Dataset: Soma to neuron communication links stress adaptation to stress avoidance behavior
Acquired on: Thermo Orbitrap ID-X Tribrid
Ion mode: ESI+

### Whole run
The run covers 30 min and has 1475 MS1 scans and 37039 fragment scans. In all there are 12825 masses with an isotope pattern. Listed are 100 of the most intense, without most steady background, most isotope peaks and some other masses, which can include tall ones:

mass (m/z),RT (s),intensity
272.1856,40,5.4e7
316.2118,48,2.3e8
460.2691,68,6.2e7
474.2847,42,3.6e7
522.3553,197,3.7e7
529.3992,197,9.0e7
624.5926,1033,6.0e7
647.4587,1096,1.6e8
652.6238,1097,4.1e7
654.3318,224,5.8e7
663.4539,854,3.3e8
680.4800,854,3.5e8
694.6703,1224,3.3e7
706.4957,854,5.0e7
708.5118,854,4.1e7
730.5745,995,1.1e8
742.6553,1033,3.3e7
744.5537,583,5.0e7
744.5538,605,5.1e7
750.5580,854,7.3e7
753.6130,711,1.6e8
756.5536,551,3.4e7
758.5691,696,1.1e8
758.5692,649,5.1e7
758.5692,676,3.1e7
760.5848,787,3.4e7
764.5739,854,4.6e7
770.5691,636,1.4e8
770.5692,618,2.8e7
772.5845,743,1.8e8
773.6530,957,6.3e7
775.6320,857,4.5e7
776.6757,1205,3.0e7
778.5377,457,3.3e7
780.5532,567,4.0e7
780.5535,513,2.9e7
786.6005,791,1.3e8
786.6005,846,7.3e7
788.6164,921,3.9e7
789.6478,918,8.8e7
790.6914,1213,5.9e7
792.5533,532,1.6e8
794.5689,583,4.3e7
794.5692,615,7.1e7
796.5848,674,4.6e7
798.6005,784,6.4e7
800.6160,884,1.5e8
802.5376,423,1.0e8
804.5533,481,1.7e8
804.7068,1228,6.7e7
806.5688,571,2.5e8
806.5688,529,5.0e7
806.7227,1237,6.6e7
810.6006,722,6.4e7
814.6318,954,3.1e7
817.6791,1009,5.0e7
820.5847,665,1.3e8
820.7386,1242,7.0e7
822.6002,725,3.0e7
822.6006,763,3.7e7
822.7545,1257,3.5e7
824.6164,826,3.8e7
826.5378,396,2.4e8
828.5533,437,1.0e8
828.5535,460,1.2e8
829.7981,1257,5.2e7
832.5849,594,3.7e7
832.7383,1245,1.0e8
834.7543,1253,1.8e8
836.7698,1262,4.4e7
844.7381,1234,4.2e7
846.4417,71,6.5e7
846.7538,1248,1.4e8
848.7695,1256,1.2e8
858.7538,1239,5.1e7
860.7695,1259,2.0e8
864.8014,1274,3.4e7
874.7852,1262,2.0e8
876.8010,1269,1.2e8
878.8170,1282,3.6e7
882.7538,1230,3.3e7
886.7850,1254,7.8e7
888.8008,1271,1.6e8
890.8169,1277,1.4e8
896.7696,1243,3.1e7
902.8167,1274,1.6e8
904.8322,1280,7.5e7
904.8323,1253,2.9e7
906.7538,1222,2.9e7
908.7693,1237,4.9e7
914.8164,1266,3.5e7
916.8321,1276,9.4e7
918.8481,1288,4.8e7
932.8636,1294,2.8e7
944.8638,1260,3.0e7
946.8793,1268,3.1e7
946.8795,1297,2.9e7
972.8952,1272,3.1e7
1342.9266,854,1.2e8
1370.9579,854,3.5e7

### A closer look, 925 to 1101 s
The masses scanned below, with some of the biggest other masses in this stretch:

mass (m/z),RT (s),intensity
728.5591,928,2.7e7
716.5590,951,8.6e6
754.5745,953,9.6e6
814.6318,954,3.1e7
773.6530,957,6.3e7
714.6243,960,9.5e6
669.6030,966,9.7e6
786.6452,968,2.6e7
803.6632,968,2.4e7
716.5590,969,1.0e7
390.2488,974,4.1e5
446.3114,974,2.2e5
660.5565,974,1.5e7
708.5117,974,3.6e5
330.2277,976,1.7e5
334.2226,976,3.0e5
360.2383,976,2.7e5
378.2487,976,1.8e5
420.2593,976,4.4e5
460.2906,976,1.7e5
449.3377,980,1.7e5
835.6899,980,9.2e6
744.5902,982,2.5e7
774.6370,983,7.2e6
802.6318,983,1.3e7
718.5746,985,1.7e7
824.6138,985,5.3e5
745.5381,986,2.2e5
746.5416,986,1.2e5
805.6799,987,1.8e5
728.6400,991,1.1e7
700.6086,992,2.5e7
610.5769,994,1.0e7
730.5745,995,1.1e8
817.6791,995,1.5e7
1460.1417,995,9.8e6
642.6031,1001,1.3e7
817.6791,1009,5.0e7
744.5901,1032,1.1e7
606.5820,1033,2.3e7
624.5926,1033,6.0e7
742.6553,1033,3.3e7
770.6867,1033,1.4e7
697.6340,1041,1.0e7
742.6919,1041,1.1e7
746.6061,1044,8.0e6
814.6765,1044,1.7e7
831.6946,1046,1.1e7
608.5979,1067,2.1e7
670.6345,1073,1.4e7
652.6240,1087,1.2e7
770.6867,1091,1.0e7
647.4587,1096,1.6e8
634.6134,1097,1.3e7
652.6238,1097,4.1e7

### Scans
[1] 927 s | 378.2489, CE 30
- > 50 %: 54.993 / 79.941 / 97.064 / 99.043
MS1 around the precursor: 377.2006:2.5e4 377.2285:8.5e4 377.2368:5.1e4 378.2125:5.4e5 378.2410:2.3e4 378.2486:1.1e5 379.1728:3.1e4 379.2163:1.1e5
The ion is C18H36NO7+. This scan alone may not settle the call. The spectrum may be mixed.
Peaks:
- m/z 97.064 C6H9O+
- m/z 99.043 C5H7O2+

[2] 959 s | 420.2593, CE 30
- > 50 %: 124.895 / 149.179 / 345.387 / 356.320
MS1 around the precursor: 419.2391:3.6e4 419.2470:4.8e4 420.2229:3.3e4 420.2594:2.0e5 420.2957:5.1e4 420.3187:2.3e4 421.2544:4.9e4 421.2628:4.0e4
Tentative composition C20H38NO8+. This scan alone may not settle the call. Some main peaks are unassigned, so the spectrum may be mixed.

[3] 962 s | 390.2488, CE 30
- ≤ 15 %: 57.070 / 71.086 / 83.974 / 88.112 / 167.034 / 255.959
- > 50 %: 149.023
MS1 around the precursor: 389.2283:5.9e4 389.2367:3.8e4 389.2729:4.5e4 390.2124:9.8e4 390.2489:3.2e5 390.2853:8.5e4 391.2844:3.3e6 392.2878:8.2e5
Low-mass fragments fit 88.112 C5H14N+, 71.086 C5H11+, 57.070 C4H9+. No formula scored well. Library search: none.

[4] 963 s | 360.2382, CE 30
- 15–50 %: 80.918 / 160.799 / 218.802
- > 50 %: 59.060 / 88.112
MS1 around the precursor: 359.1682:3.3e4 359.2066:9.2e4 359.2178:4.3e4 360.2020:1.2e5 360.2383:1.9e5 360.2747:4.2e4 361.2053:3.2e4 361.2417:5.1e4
Tentative composition C18H34NO6+. This scan alone may not settle the call. Some main peaks are unassigned, so the spectrum may be mixed. The spectrum may be mixed.

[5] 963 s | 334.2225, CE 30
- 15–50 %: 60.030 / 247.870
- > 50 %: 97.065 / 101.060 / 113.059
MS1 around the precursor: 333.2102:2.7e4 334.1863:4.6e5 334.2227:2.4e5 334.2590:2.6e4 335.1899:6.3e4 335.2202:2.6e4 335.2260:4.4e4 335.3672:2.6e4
Tentative composition C16H32NO6+. The spectrum may be mixed.
Peaks:
- m/z 97.065 C6H9O+
- m/z 101.060 C5H9O2+
- m/z 113.059 C6H9O2+

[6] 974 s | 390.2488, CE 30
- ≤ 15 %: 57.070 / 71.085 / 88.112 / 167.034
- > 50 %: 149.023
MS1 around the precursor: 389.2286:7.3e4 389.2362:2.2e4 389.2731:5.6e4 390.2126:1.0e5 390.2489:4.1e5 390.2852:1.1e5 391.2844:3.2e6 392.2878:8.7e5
Low-mass fragments fit 88.112 C5H14N+, 71.085 C5H11+, 57.070 C4H9+. No formula scored well. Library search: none.

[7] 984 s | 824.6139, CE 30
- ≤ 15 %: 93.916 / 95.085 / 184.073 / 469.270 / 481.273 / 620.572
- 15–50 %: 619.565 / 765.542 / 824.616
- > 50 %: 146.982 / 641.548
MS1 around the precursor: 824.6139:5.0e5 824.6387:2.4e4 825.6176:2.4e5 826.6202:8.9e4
[M+Na]+ of PC 37:1, C45H88NO8P. This ion alone may not settle the call.
Peaks:
- m/z 146.982 C2H5NaO4P+
- m/z 469.270 C23H43NaO6P+
- m/z 619.565 C40H75O4+
- m/z 824.616 C45H88NNaO8P+ (precursor)

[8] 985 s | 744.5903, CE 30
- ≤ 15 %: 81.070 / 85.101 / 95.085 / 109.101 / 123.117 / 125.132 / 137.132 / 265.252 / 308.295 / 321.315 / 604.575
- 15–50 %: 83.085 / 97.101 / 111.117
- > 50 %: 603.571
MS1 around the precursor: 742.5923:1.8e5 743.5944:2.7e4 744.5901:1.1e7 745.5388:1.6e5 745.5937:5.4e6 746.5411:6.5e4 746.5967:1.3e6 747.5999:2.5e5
Tentative composition C42H83NO7P+.
Peaks:
- m/z 81.070 C6H9+
- m/z 83.085 C6H11+
- m/z 85.101 C6H13+
- m/z 95.085 C7H11+
- m/z 97.101 C7H13+
- m/z 109.101 C8H13+
- m/z 111.117 C8H15+
- m/z 123.117 C9H15+
- m/z 125.132 C9H17+
- m/z 308.295 C20H38NO+
- m/z 321.315 C22H41O+
- m/z 603.571 C40H75O3+

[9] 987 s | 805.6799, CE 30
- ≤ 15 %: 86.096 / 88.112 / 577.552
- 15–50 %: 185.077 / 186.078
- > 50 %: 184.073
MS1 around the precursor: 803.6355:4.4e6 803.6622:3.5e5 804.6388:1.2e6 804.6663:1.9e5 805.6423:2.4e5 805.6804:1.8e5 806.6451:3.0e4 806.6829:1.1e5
Tentative composition C45H94N2O7P+. The spectrum may be mixed.
Peaks:
- m/z 88.112 C5H14N+
- m/z 184.073 C5H15NO4P+

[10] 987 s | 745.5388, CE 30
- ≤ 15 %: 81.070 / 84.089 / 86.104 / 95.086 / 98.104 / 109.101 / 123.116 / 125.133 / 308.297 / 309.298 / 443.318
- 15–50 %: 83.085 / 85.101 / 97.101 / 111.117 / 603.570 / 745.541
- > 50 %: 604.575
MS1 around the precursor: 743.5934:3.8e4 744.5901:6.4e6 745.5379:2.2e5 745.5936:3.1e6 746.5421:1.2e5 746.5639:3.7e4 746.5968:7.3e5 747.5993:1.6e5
Low-mass fragments fit 111.117 C8H15+, 109.101 C8H13+, 97.101 C7H13+, 95.086 C7H11+, 85.101 C6H13+, 83.085 C6H11+, 81.070 C6H9+. No formula scored well. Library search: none. The spectrum may be mixed.

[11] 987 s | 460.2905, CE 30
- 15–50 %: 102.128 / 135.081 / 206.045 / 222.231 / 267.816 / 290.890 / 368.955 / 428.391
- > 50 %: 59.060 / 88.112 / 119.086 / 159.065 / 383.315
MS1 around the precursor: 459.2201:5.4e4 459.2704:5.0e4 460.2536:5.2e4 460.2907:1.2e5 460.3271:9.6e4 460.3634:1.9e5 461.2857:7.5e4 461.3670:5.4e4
Tentative composition C23H42NO8+. The call may need more than this one scan. The spectrum may be mixed.
Peaks:
- m/z 119.086 C9H11+
- m/z 135.081 C9H11O+
- m/z 159.065 C7H11O4+
- m/z 206.045 C10H8NO4+

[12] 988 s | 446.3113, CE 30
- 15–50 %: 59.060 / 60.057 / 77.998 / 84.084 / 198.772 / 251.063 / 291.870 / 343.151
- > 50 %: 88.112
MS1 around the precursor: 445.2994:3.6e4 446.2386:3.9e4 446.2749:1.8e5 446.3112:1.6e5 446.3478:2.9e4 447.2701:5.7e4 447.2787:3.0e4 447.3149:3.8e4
Formula candidates: C23H44NO7+, score 0.67. If C23H44NO7+: fragment formulas: 88.112 C5H14N+, 77.998 C4NO+. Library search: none. The spectrum may be mixed.

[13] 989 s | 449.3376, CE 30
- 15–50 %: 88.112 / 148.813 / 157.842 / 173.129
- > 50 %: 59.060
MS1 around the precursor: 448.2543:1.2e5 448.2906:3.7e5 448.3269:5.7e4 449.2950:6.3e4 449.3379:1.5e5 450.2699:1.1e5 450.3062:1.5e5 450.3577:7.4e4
Formula candidates: C26H45N2O4+, score 0.67. If right, neutral C26H44N2O4, [M+H]+. If C26H45N2O4+: peaks explained: 173.129 C8H17N2O2+, 88.112 C5H14N+, 59.060 C2H7N2+. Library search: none. The spectrum may be mixed.

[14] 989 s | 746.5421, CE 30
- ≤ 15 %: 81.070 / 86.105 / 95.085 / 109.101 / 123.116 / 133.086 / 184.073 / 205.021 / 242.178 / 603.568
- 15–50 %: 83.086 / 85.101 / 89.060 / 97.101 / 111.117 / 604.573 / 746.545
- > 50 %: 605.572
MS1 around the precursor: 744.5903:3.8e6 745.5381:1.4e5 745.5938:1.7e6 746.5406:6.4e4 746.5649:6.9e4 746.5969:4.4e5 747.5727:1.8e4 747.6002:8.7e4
Low-mass fragments fit 133.086 C6H13O3+, 111.117 C8H15+, 109.101 C8H13+, 97.101 C7H13+, 95.085 C7H11+, 89.060 C4H9O2+, 85.101 C6H13+, 83.086 C6H11+, 81.070 C6H9+. Often a marker: 89.060 (polyethylene glycol unit); isomers are possible. No formula scored well. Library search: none. The spectrum may be mixed.

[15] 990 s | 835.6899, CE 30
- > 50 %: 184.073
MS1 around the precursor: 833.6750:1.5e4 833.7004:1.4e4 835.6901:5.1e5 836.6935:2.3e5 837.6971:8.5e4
The ion is C46H96N2O8P+. Likely class: Glycerophospholipids.
Peaks:
- m/z 184.073 C5H15NO4P+

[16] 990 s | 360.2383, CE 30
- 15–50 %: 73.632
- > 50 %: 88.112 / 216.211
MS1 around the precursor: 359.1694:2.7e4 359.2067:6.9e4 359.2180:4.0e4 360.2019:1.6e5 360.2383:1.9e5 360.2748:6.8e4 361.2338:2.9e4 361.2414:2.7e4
Tentative composition C18H34NO6+. This scan alone may not settle the call. Some main peaks are unassigned, so the spectrum may be mixed. The spectrum may be mixed.

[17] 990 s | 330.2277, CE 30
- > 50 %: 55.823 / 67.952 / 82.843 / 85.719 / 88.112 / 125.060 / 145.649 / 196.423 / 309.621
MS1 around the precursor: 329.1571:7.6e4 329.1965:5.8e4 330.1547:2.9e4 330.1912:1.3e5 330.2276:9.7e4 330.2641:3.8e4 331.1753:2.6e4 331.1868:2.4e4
Tentative composition C17H32NO5+. This scan alone may not settle the call. Some main peaks are unassigned, so the spectrum may be mixed. The spectrum may be mixed.

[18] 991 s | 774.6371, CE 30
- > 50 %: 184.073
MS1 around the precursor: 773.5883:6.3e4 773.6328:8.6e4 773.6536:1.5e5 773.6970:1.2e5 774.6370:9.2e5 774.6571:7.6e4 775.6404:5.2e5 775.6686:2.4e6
Likely formula C44H88NO7P ([M+H]+, ion C44H89NO7P+). Likely class: Glycerophospholipids.
Peaks:
- m/z 184.073 C5H15NO4P+

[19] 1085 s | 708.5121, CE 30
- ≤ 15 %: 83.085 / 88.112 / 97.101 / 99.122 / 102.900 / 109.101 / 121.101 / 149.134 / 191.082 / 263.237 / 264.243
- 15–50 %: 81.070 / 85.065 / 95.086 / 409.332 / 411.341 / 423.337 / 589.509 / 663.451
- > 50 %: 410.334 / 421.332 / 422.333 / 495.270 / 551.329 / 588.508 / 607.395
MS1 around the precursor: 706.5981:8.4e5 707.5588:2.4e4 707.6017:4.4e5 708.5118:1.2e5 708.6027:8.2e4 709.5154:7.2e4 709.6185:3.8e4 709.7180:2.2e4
Low-mass fragments fit 121.101 C9H13+, 109.101 C8H13+, 97.101 C7H13+, 95.086 C7H11+, 88.112 C5H14N+, 85.065 C5H9O+, 83.085 C6H11+, 81.070 C6H9+. No formula scored well. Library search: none.

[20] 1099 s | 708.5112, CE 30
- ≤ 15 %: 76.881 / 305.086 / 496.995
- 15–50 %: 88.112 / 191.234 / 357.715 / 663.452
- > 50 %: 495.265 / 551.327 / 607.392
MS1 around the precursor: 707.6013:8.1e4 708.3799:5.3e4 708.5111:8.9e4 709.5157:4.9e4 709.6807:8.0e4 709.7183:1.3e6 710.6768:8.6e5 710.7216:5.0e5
Neutral losses: C2H7N to 663.452. Low-mass fragments fit 88.112 C5H14N+. No formula scored well. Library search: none.

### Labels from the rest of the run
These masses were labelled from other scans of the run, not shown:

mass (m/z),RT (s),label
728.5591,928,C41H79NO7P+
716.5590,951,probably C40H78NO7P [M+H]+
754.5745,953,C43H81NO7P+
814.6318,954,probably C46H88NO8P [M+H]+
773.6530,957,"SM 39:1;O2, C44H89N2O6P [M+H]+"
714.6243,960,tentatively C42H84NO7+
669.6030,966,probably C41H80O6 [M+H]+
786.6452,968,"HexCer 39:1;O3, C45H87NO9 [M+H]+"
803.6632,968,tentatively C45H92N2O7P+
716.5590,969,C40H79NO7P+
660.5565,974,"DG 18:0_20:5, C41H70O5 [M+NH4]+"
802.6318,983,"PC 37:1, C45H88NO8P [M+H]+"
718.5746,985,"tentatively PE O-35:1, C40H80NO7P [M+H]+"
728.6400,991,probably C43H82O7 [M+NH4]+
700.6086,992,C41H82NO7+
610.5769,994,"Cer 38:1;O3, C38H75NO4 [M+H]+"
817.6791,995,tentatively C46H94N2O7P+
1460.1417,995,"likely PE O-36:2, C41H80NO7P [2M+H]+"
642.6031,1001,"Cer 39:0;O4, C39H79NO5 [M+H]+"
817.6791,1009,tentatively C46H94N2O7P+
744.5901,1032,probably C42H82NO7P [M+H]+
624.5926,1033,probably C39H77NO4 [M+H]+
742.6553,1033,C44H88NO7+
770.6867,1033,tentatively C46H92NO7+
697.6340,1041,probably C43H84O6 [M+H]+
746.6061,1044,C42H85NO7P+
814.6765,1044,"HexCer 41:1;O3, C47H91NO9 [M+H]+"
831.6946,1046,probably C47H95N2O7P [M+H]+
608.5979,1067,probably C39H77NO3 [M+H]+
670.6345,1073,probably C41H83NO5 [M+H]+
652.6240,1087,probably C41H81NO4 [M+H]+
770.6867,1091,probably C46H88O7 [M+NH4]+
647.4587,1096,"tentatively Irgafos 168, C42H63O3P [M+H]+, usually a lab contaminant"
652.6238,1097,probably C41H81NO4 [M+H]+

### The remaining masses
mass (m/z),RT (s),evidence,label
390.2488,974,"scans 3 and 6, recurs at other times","unlabelled (perhaps background, or a peak's tail)"
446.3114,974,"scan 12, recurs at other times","unlabelled (perhaps background, or a peak's tail)"
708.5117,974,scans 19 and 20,unlabelled
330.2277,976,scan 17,tentatively C17H32NO5+ (the spectrum may be mixed)
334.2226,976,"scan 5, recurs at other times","tentatively C16H32NO6+ (the spectrum may be mixed) (perhaps background, or a peak's tail)"
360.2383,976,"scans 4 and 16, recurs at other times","tentatively C18H34NO6+ (the spectrum may be mixed) (perhaps background, or a peak's tail)"
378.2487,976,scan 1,probably C18H36NO7+ (the spectrum may be mixed)
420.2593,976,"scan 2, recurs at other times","tentatively C20H38NO8+ (the spectrum may be mixed) (perhaps background, or a peak's tail)"
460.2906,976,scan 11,tentatively C23H42NO8+ (the spectrum may be mixed)
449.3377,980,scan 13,unlabelled
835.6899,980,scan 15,C46H96N2O8P+
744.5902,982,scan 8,tentatively C42H83NO7P+
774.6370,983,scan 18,probably C44H88NO7P [M+H]+
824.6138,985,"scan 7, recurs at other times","likely PC 37:1, C45H88NO8P [M+Na]+ (perhaps background, or a peak's tail)"
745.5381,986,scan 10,unlabelled
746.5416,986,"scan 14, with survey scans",probably an isotope peak of 745.5381
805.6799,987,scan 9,tentatively C45H94N2O7P+ (the spectrum may be mixed)
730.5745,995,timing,probably [M+H]+ of the molecule that gives 1460.1417 (likely PE O-36:2)
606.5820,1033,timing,probably [M+H-H2O]+ of the molecule that gives 624.5926 (C39H77NO4)
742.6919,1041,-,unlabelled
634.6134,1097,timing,probably [M+H-H2O]+ of the molecule that gives 652.6238 (C41H81NO4)

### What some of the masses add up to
- At 995 s, 2 masses probably come from one molecule, likely PE O-36:2 (C41H80NO7P): 1460.1417 [2M+H]+ and 730.5745 [M+H]+.
- At 1033 s, 2 masses probably come from one molecule, C39H77NO4: 624.5926 [M+H]+ and 606.5820 [M+H-H2O]+.
- At 1097 s, 2 masses probably come from one molecule, C41H81NO4: 652.6238 [M+H]+ and 634.6134 [M+H-H2O]+.